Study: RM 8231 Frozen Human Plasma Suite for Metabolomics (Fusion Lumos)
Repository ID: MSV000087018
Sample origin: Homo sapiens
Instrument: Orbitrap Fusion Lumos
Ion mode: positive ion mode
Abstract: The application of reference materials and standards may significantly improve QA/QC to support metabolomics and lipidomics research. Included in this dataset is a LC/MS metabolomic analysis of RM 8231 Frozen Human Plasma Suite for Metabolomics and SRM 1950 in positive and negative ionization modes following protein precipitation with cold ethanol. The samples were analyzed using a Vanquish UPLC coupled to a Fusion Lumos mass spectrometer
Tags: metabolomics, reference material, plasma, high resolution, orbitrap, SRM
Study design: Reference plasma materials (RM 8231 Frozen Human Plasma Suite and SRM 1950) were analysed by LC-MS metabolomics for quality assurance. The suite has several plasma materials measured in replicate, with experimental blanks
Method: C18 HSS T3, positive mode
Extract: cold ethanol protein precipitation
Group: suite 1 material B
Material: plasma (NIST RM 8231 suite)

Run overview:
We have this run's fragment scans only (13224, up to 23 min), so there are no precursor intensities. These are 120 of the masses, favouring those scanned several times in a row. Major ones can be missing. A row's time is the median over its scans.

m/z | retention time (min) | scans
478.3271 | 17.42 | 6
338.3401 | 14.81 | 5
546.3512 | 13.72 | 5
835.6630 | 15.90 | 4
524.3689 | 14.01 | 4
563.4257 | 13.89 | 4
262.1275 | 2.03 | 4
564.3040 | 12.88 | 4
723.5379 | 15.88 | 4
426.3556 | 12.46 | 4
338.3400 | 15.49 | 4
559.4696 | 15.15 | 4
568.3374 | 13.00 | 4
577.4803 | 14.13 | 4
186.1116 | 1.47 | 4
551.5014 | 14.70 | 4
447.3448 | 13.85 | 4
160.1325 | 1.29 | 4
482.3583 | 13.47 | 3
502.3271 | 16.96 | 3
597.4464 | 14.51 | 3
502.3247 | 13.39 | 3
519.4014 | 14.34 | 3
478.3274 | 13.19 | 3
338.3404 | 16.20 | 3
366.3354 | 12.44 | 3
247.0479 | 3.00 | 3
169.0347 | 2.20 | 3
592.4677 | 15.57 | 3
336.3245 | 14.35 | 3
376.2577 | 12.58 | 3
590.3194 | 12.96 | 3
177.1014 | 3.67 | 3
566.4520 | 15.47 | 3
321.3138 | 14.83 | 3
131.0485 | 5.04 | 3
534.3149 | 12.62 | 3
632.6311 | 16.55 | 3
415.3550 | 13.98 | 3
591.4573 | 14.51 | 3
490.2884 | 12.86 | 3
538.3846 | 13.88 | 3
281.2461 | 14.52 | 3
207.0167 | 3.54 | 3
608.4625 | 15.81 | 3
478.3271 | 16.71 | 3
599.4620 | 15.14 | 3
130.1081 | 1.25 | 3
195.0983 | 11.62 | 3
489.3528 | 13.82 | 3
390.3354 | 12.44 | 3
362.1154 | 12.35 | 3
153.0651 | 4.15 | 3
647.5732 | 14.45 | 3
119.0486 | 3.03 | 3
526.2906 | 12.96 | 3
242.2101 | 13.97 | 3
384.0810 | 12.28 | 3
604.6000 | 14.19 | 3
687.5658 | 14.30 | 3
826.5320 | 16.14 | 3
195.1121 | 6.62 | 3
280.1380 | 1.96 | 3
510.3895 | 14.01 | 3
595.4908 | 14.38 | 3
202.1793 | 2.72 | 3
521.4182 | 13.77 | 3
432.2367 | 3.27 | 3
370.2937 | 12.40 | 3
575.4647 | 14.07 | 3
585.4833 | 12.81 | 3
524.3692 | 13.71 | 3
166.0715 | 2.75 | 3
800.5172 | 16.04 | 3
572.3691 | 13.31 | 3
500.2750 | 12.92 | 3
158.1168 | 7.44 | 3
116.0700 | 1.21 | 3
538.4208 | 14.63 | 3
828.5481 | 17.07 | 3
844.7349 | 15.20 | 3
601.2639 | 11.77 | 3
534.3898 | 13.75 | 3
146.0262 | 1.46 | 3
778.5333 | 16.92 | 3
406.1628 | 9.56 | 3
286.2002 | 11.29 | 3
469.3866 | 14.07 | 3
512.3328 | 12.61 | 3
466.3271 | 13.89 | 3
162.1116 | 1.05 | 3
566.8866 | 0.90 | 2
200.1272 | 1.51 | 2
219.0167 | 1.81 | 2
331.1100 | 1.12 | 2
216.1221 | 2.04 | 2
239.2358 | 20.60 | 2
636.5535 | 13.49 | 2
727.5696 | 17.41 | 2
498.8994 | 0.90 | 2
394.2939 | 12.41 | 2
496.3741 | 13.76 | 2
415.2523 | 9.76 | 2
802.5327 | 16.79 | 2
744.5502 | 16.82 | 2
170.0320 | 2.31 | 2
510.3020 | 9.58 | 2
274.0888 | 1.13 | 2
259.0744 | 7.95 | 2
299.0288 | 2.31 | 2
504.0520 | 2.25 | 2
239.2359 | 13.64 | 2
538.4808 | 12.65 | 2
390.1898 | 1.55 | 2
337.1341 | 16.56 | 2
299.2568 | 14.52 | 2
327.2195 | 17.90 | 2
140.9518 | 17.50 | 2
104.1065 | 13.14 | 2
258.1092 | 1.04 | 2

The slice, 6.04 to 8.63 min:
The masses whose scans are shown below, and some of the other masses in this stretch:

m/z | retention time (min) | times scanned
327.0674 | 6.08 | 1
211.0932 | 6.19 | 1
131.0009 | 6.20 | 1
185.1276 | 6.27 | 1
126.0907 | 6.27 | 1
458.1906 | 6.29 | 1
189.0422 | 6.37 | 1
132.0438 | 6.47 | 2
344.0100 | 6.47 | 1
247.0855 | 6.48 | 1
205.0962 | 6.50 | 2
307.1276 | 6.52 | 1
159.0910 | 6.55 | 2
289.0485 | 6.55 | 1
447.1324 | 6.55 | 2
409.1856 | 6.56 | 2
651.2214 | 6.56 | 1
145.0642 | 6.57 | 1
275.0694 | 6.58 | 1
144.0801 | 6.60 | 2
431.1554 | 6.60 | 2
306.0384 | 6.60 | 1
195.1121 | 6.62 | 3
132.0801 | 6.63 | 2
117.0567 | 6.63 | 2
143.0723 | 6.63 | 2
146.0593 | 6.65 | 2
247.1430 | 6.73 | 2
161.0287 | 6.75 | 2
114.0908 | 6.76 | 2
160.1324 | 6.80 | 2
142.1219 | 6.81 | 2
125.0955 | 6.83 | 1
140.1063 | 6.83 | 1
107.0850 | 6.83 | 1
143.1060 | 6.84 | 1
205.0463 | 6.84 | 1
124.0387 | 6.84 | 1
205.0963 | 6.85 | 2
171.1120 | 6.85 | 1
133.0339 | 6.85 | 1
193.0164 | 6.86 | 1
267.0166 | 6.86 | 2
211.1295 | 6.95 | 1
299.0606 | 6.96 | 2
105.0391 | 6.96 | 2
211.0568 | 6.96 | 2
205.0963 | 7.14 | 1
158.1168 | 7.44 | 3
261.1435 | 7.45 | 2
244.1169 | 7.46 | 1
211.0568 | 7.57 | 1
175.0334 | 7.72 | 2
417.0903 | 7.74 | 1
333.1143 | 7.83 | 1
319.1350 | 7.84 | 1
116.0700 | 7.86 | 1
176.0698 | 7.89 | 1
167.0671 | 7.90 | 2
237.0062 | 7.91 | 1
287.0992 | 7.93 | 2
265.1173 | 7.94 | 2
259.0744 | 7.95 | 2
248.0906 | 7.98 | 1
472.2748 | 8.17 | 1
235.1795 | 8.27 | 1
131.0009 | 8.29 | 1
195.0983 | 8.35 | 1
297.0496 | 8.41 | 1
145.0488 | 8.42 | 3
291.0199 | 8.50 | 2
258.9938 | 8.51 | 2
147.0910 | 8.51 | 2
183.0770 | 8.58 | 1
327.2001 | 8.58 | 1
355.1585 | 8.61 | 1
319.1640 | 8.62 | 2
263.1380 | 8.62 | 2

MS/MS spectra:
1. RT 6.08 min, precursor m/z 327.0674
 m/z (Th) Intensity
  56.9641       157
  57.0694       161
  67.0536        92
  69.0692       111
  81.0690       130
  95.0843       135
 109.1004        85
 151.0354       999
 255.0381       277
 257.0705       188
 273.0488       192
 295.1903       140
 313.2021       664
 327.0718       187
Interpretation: Losses from the precursor: C6H8O6 to 151.0354. Fragments with one fitting formula: 95.0843 C7H11+, 81.0690 C6H9+, 69.0692 C5H9+, 67.0536 C5H7+, 57.0694 C4H9+.

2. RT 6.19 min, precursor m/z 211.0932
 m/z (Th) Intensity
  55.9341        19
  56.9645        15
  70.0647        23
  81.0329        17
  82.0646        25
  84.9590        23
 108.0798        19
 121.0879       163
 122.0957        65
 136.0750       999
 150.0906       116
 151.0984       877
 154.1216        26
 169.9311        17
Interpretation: Ion formula probably C9H16NaO4+. A better scan would help confirm this. Some main peaks are unassigned, so the spectrum may be mixed.

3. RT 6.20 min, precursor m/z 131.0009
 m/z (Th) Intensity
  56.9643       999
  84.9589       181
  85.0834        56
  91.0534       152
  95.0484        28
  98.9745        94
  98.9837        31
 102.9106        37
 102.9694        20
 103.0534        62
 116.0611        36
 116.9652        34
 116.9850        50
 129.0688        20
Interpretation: Reads as calcium adduct ion (CaC3H7O3+). Confidence 0.85.

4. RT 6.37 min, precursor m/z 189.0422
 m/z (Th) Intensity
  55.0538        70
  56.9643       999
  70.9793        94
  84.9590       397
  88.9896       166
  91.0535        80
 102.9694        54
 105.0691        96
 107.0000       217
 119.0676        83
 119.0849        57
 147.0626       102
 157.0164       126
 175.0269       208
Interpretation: Reads as calcium adduct ion (CaC6H13O4+). Confidence 0.64.

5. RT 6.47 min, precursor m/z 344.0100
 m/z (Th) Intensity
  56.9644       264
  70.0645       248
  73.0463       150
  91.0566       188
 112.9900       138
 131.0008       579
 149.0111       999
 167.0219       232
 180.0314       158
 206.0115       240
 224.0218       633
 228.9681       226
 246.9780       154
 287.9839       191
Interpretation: Fragments with one fitting formula: 70.0645 C4H8N+. Possible markers: 70.0645 (proline immonium).

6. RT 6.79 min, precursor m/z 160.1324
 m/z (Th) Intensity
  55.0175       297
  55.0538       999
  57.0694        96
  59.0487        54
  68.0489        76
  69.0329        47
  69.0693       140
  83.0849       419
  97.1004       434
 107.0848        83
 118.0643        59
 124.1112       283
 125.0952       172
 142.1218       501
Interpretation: Neutral formula C8H17NO2 ([M+H]+); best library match Pregabalin, SMILES CC(C)CC(CN)CC(=O)O. Compound class: Organic acids and derivatives > Carboxylic acids and derivatives.

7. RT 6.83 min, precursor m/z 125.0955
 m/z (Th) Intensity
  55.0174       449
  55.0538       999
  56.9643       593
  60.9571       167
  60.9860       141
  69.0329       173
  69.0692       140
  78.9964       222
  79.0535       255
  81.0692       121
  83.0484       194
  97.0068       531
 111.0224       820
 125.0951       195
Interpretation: Losses from the precursor: C3H6 to 83.0484, C2H6O to 79.0535, C4H8 to 69.0329. Composition C8H13O+; not identified further. Possibly formed in the source.

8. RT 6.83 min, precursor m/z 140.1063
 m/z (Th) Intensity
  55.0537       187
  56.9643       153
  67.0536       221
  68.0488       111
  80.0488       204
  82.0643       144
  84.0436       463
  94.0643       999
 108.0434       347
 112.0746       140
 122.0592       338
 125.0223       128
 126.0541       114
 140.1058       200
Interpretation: Losses from the precursor: C2H4 to 112.0746, C2H6O to 94.0643, C4H8 to 84.0436. Assigned product ions: 94.0643 C6H8N+, 84.0436 C4H6NO+, 82.0643 C5H8N+, 80.0488 C5H6N+, 67.0536 C5H7+, 55.0537 C4H7+. Ion C8H14NO+, likely [M+H]+ of C8H13NO; structure open. Confidence 0.83.

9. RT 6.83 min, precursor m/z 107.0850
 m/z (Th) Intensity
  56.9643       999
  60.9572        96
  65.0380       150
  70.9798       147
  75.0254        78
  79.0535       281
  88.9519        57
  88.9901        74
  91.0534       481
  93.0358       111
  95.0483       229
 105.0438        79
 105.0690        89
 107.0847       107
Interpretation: Losses from the precursor: C2H4 to 79.0535, C3H6 to 65.0380. Composition C8H11+; not identified further. Another ion of the same compound would help confirm this. Some main peaks are unassigned, so the spectrum may be mixed.

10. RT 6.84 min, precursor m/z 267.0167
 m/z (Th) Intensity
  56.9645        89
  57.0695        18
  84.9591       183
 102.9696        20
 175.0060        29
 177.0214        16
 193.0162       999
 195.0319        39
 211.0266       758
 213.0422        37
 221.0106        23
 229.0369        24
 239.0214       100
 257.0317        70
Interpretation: Likely metal adduct ion. Confidence 0.89.

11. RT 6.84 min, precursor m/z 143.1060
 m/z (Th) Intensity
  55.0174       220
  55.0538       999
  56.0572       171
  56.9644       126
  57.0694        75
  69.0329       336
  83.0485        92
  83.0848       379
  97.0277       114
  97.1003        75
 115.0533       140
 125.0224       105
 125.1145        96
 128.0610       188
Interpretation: Elutes with scan 6, and the two masses fit one molecule, C8H17NO2, as [M+H]+ there and [M+H-NH3]+ here. The ion is then C8H15O2+.

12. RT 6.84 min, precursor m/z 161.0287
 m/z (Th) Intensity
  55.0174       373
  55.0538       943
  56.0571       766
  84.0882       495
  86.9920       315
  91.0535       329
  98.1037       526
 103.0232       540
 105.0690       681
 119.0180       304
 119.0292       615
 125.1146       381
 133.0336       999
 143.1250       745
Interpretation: Losses from the precursor: CO to 133.0336, C2H2O to 119.0180.

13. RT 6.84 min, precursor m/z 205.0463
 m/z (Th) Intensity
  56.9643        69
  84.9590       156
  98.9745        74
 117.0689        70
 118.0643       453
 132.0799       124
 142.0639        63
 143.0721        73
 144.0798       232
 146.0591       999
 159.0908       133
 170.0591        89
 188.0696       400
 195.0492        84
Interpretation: Not annotated.

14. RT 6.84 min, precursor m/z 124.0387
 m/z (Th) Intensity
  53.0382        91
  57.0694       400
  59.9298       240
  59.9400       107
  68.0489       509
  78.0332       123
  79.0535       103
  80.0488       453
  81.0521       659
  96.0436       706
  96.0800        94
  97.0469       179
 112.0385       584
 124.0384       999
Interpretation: Losses from the precursor: CO to 96.0436, CO2 to 80.0488, CH2O2 to 78.0332. Ion C6H6NO2+, likely [M+H]+ of C6H5NO2; structure open. Confidence 0.79.

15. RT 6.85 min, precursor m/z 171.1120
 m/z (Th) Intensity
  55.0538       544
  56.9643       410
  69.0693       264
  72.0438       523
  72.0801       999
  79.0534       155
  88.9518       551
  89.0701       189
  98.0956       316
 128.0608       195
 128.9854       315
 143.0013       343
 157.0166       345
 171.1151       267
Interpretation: Ion C8H15N2O2+, likely [M+H]+ of C8H14N2O2; structure open. Confidence 0.81.
Candidates for C8H14N2O2 [M+H]+, with the chance of each: 2-methyl-5-propan-2-yl-2,5-dihydropyrazine-3,6-diol, CC1N=C(O)C(C(C)C)N=C1O 0.19; not listed 0.81

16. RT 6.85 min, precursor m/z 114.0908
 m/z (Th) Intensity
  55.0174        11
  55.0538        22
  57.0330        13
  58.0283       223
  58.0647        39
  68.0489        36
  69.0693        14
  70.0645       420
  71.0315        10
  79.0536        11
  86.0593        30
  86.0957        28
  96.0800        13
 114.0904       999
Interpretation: Losses from the precursor: C4H8 to 58.0283. Composition C6H12NO+; not identified further. A better scan would help confirm this. Confidence 0.97.

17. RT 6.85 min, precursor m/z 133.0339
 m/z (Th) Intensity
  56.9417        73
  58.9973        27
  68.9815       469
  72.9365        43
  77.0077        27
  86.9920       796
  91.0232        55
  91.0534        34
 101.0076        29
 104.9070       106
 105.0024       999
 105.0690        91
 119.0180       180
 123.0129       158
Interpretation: Reads as magnesium adduct ion (MgC3H9O4+). Confidence 0.97.

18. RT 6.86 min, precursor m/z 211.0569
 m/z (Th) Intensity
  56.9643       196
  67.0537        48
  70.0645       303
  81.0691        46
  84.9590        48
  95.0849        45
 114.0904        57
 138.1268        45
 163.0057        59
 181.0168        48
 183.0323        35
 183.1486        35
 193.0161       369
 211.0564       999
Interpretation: Fragments with one fitting formula: 81.0691 C6H9+, 67.0537 C5H7+.

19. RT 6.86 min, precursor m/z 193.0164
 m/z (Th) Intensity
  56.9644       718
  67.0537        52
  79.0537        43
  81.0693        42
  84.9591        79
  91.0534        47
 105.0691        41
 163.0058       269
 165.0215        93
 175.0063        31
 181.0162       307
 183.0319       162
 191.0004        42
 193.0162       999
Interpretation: Reads as calcium adduct ion (CaC8H9O3+). Confidence 0.66.

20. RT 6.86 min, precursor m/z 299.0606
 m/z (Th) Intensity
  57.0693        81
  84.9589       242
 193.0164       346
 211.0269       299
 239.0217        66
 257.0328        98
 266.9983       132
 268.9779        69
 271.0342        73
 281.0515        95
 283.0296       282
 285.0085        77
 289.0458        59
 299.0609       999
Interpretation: Fragments with one fitting formula: 57.0693 C4H9+.

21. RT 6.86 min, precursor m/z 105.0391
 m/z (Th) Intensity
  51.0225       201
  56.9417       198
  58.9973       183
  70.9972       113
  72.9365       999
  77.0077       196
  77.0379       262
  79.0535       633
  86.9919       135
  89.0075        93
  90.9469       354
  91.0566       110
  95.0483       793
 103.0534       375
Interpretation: Losses from the precursor: C2H4 to 77.0077, C2H6O to 58.9973.

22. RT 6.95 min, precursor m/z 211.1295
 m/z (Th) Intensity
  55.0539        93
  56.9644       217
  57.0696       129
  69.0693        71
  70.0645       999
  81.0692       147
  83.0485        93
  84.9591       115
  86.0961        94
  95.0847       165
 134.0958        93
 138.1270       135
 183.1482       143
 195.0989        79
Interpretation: Fragments with one fitting formula: 138.1270 C9H16N+, 134.0958 C9H12N+, 69.0693 C5H9+, 57.0696 C4H9+, 55.0539 C4H7+.

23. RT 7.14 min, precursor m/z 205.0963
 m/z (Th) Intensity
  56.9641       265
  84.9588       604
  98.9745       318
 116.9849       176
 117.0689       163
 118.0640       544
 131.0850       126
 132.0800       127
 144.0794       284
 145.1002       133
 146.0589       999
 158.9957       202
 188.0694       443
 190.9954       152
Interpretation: Losses from the precursor: NH3 to 188.0694. Tentatively Tryptophan, NC(Cc1c[nH]c2ccccc12)C(=O)O (C11H12N2O2, [M+H]+). Confidence 0.58.
Candidates for C11H12N2O2 [M+H]+, with the chance of each: Tryptophan, NC(Cc1c[nH]c2ccccc12)C(=O)O 0.58; not listed 0.42

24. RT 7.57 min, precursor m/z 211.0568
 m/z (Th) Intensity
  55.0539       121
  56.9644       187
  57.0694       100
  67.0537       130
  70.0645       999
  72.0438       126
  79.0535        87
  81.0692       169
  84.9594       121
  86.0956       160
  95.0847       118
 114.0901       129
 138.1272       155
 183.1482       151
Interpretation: Fragments with one fitting formula: 81.0692 C6H9+, 72.0438 C3H6NO+, 67.0537 C5H7+, 57.0694 C4H9+, 55.0539 C4H7+.

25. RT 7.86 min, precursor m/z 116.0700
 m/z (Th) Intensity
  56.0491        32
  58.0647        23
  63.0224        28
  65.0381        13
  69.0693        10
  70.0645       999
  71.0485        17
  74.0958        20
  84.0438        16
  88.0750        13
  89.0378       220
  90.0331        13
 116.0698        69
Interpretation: Losses from the precursor: CH2O2 to 70.0645. Tentatively Proline, O=C(O)C1CCCN1 (C5H9NO2, [M+H]+). Confidence 0.70. Likely class: Carboxylic acids and derivatives.
Candidates for C5H9NO2 [M+H]+, with the chance of each: Proline, O=C(O)C1CCCN1 0.70; not listed 0.30

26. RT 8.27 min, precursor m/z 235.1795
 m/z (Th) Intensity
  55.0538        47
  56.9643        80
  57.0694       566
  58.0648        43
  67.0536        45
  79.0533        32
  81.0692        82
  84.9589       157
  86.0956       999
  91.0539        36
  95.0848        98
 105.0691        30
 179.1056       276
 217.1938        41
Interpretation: Ion C14H23N2O+, likely [M+H]+ of C14H22N2O; structure open. The call may need more than this one scan. Confidence 0.70.

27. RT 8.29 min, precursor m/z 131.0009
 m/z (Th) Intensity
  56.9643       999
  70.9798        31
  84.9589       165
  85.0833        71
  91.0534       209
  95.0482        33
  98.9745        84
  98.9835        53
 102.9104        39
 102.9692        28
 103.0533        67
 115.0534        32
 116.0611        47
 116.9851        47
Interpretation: Reads as calcium adduct ion (CaC3H7O3+). Confidence 0.85.

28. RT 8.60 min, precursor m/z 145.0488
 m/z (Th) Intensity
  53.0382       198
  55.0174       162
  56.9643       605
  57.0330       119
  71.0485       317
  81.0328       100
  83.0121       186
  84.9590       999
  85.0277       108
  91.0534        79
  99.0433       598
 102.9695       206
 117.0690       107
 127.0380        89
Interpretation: Losses from the precursor: CH2O2 to 99.0433, C2H4O2 to 85.0277, CH2O2 + H2O to 81.0328, C2H2O3 to 71.0485. Composition C6H9O4+; not identified further. Some main peaks are unassigned, so the spectrum may be mixed.

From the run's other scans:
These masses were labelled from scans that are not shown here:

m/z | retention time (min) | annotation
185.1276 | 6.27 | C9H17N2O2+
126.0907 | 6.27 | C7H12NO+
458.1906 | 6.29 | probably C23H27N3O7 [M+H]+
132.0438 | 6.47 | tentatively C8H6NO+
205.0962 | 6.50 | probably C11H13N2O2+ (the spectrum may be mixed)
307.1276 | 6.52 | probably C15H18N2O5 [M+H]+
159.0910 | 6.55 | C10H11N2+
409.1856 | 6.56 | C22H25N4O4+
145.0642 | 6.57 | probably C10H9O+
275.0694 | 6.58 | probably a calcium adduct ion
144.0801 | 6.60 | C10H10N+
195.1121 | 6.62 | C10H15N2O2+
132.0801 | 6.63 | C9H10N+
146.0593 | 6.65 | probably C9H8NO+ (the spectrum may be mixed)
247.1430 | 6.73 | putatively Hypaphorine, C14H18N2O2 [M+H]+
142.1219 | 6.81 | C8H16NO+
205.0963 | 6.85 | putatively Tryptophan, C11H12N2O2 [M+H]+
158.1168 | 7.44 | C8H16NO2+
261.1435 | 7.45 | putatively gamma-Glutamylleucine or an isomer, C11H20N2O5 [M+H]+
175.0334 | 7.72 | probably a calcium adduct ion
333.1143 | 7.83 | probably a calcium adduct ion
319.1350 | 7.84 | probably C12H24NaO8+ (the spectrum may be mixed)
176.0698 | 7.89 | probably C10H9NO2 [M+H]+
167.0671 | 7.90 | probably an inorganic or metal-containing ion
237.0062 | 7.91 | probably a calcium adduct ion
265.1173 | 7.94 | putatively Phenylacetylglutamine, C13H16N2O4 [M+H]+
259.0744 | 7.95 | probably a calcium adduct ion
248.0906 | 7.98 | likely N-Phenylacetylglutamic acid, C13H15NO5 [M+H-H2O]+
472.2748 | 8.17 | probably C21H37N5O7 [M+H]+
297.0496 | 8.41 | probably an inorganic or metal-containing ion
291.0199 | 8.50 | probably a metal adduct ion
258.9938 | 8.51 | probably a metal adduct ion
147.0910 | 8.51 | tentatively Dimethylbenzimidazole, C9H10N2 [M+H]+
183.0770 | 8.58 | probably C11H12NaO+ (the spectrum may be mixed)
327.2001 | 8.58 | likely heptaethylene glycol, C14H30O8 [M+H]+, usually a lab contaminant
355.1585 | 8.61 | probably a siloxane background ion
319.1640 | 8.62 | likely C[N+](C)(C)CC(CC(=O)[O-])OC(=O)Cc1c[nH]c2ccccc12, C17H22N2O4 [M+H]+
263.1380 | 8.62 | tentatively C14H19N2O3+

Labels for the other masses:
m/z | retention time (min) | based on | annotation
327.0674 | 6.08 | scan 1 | unlabelled
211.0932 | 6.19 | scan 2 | tentatively C9H16NaO4+ (the spectrum may be mixed)
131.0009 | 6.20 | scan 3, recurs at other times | probably a calcium adduct ion (perhaps background, or a peak's tail)
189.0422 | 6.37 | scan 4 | probably a calcium adduct ion
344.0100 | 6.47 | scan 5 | unlabelled
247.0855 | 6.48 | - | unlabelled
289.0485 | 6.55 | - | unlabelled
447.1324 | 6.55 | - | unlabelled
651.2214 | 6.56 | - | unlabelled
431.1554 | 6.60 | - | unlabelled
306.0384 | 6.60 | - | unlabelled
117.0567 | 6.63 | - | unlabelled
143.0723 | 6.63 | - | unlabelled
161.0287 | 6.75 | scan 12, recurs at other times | unlabelled (perhaps background, or a peak's tail)
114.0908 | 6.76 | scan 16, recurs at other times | probably C6H12NO+ (perhaps background, or a peak's tail)
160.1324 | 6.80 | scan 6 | putatively Pregabalin, C8H17NO2 [M+H]+
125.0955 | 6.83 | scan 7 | probably C8H13O+
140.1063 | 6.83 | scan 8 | probably C8H13NO [M+H]+
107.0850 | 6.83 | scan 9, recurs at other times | probably C8H11+ (the spectrum may be mixed) (perhaps background, or a peak's tail)
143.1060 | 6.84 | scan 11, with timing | probably [M+H-NH3]+ of the molecule that gives 160.1324 (putatively Pregabalin)
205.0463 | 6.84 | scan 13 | unlabelled
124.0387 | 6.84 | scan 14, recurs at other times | probably C6H5NO2 [M+H]+ (perhaps background, or a peak's tail)
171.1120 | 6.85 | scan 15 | probably C8H14N2O2 [M+H]+
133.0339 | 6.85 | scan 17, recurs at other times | probably a magnesium adduct ion (perhaps background, or a peak's tail)
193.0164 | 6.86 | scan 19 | probably a calcium adduct ion
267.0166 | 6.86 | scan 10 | probably a metal adduct ion
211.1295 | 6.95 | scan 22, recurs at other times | unlabelled (perhaps background, or a peak's tail)
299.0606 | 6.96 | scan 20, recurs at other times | unlabelled (perhaps background, or a peak's tail)
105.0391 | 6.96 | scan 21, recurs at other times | unlabelled (perhaps background, or a peak's tail)
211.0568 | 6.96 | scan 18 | unlabelled
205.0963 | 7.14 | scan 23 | tentatively Tryptophan, C11H12N2O2 [M+H]+
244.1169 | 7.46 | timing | probably [M+H-NH3]+ of the molecule that gives 261.1435 (putatively gamma-Glutamylleucine or an isomer)
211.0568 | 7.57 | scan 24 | unlabelled
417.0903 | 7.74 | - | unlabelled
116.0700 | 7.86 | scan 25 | tentatively Proline, C5H9NO2 [M+H]+
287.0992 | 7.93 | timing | probably [M+Na]+ of the molecule that gives 265.1173 (putatively Phenylacetylglutamine)
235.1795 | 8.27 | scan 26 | probably C14H22N2O [M+H]+
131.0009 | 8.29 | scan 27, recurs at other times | probably a calcium adduct ion (perhaps background, or a peak's tail)
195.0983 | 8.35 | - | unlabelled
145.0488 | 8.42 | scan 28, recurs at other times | probably C6H9O4+ (the spectrum may be mixed) (perhaps background, or a peak's tail)

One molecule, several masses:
- At 6.80 min, 2 masses probably come from one molecule, putatively Pregabalin (C8H17NO2): 160.1324 [M+H]+ and 143.1060 [M+H-NH3]+.
- At 7.45 min, 2 masses probably come from one molecule, putatively gamma-Glutamylleucine or an isomer (C11H20N2O5): 261.1435 [M+H]+ and 244.1169 [M+H-NH3]+.
- At 7.94 min, 2 masses probably come from one molecule, putatively Phenylacetylglutamine (C13H16N2O4): 265.1173 [M+H]+ and 287.0992 [M+Na]+.